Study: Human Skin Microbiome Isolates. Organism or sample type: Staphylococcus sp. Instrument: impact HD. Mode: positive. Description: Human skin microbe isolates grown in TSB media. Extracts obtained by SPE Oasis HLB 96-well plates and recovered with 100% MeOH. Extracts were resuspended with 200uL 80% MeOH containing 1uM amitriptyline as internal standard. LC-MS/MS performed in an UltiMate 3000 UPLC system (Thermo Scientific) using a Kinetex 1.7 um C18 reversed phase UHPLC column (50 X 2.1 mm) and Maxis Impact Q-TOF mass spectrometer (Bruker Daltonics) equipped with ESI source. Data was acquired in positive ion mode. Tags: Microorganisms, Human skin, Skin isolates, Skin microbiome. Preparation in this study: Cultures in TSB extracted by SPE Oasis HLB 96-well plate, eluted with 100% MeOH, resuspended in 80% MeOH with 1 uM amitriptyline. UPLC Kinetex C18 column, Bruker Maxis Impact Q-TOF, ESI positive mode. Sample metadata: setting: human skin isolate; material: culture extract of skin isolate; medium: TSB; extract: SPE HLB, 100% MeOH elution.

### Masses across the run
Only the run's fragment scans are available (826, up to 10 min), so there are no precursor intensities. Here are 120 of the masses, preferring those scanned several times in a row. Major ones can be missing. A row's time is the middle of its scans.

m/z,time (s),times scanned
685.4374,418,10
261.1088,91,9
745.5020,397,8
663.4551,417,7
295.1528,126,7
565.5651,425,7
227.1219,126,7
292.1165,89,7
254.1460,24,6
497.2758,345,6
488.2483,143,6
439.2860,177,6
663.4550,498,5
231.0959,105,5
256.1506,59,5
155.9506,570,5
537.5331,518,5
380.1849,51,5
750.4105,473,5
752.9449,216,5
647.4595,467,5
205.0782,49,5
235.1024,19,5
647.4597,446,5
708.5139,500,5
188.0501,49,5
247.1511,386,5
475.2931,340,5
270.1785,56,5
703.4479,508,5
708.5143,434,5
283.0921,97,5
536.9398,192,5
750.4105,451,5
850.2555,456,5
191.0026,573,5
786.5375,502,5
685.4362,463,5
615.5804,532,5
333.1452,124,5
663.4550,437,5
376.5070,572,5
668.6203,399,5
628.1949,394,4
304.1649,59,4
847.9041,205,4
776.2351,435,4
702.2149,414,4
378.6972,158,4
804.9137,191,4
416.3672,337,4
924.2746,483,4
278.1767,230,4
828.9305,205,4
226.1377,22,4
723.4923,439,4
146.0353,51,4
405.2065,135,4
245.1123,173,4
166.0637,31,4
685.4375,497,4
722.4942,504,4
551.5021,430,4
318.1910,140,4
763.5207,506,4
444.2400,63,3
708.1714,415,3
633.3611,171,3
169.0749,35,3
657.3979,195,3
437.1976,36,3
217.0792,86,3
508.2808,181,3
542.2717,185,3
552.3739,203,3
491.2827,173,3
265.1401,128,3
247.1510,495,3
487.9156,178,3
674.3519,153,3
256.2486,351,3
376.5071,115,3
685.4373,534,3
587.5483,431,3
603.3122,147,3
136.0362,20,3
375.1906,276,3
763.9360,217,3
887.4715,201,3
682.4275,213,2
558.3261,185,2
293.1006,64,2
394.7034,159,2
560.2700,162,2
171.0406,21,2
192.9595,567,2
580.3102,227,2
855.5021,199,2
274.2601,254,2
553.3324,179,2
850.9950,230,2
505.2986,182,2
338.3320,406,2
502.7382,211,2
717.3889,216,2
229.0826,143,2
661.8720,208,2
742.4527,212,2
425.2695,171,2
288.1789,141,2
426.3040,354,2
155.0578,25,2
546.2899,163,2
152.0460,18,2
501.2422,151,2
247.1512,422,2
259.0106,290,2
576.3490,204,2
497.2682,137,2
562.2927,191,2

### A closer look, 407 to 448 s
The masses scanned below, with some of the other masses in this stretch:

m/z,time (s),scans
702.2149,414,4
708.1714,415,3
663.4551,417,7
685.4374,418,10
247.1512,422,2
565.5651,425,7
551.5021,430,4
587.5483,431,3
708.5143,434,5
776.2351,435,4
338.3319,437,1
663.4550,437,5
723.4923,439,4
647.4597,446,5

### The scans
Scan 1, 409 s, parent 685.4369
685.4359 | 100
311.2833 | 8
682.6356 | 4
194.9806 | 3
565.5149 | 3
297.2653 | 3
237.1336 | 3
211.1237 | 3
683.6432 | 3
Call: The ion is C42H63NaO4P+. Another ion of the same compound would help confirm this.

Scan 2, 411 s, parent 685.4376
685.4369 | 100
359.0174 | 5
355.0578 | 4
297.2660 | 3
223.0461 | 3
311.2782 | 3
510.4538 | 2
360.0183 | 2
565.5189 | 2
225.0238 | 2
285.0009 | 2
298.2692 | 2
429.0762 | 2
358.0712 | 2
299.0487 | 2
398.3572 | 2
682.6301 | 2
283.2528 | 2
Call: The ion is C42H63NaO4P+. Another ion of the same compound would help confirm this.

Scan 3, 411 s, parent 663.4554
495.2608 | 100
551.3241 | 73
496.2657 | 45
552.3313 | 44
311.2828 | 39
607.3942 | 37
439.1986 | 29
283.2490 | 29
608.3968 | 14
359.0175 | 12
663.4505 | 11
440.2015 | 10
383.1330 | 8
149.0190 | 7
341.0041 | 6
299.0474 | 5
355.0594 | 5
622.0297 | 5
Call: The ion is C42H64O4P+. This scan alone may not settle the call. Some main peaks are unassigned, so the spectrum may be mixed.

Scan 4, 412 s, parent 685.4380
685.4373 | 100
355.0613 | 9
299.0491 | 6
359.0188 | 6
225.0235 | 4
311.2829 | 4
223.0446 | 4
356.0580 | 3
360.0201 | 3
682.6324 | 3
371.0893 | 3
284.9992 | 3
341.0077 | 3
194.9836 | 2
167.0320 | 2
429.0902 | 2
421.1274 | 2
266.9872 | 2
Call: Ion formula probably C42H63NaO4P+. Another ion of the same compound would help confirm this.

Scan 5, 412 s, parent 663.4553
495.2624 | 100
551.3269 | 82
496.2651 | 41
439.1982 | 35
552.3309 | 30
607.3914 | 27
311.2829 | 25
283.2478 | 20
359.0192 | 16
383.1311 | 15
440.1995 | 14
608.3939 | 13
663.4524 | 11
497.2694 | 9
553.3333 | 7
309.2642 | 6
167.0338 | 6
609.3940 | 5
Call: The ion is C42H64O4P+. This scan alone may not settle the call.

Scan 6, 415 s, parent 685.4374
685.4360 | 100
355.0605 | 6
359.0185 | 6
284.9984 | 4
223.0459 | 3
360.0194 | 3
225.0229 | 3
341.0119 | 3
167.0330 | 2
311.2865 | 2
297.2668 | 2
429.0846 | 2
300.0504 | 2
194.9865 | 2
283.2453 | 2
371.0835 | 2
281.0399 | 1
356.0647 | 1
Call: The ion is C42H63NaO4P+. Another ion of the same compound would help confirm this.

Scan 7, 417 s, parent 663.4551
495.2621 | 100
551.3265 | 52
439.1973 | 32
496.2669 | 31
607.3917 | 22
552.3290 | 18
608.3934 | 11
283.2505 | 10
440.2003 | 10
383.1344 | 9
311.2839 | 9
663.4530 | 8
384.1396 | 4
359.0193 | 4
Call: The ion is C42H64O4P+. This scan alone may not settle the call.

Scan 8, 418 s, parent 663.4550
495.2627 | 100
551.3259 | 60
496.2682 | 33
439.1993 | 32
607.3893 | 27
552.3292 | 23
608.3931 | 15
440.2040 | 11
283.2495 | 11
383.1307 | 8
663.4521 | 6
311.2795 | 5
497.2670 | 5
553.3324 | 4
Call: The ion is C42H64O4P+. This scan alone may not settle the call.

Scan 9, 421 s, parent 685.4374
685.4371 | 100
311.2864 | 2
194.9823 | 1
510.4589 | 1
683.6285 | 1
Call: Ion formula probably C37H67O7P2+. This scan alone may not settle the call.
Peak assignments:
  194.9823: CH9O7P2+
  685.4371: precursor

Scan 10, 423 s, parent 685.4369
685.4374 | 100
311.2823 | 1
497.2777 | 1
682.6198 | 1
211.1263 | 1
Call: The ion is C42H63NaO4P+. Another ion of the same compound would help confirm this.

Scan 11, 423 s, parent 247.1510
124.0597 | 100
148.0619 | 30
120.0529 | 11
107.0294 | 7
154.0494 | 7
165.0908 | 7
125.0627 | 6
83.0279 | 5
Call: Not annotated.

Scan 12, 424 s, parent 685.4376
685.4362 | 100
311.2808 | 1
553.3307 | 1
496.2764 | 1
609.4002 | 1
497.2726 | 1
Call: The ion is C42H63NaO4P+. Another ion of the same compound would help confirm this.

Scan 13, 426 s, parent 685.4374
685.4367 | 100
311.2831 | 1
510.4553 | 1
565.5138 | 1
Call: Ion formula probably C37H67O7P2+. This scan alone may not settle the call.

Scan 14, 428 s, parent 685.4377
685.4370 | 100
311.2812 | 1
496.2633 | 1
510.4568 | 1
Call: Ion formula probably C37H67O7P2+. This scan alone may not settle the call.

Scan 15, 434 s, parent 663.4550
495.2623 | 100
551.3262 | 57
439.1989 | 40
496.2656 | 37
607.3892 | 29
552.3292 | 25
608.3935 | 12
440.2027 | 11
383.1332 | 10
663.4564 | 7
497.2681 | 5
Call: The ion is C42H64O4P+. This scan alone may not settle the call.

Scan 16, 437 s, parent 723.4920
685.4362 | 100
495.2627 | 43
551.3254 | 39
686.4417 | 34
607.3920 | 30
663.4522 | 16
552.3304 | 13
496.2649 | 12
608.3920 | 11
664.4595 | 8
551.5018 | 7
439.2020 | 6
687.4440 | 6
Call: Ion formula probably C39H73NaO8P+. Another ion of the same compound would help confirm this. Some main peaks are unassigned, so the spectrum may be mixed.

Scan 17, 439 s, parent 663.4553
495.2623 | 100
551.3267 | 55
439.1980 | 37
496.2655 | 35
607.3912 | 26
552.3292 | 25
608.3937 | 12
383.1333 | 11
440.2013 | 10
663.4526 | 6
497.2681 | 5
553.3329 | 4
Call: The ion is C42H64O4P+. This scan alone may not settle the call.

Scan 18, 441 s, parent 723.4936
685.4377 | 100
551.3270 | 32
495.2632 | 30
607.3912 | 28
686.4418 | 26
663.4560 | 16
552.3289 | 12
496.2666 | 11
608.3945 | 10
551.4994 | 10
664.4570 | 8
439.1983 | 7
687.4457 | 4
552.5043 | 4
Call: Ion formula probably C39H73NaO8P+. Another ion of the same compound would help confirm this. Some main peaks are unassigned, so the spectrum may be mixed.

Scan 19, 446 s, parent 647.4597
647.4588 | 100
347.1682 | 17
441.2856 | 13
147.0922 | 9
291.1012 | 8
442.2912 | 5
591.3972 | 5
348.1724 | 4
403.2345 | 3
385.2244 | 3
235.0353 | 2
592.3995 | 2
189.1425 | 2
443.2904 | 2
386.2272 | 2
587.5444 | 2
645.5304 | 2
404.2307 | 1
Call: The ion is C42H64O3P+. This scan alone may not settle the call.

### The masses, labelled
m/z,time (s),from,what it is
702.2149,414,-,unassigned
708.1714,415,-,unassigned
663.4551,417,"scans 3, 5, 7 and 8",probably C42H64O4P+ (the spectrum may be mixed)
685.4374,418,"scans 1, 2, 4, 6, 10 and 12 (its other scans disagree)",probably C42H63NaO4P+
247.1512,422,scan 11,unassigned
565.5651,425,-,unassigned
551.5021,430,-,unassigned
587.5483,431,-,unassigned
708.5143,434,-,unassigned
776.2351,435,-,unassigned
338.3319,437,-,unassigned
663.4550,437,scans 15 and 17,probably C42H64O4P+
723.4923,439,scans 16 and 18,tentatively C39H73NaO8P+ (the spectrum may be mixed)
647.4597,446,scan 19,probably C42H64O3P+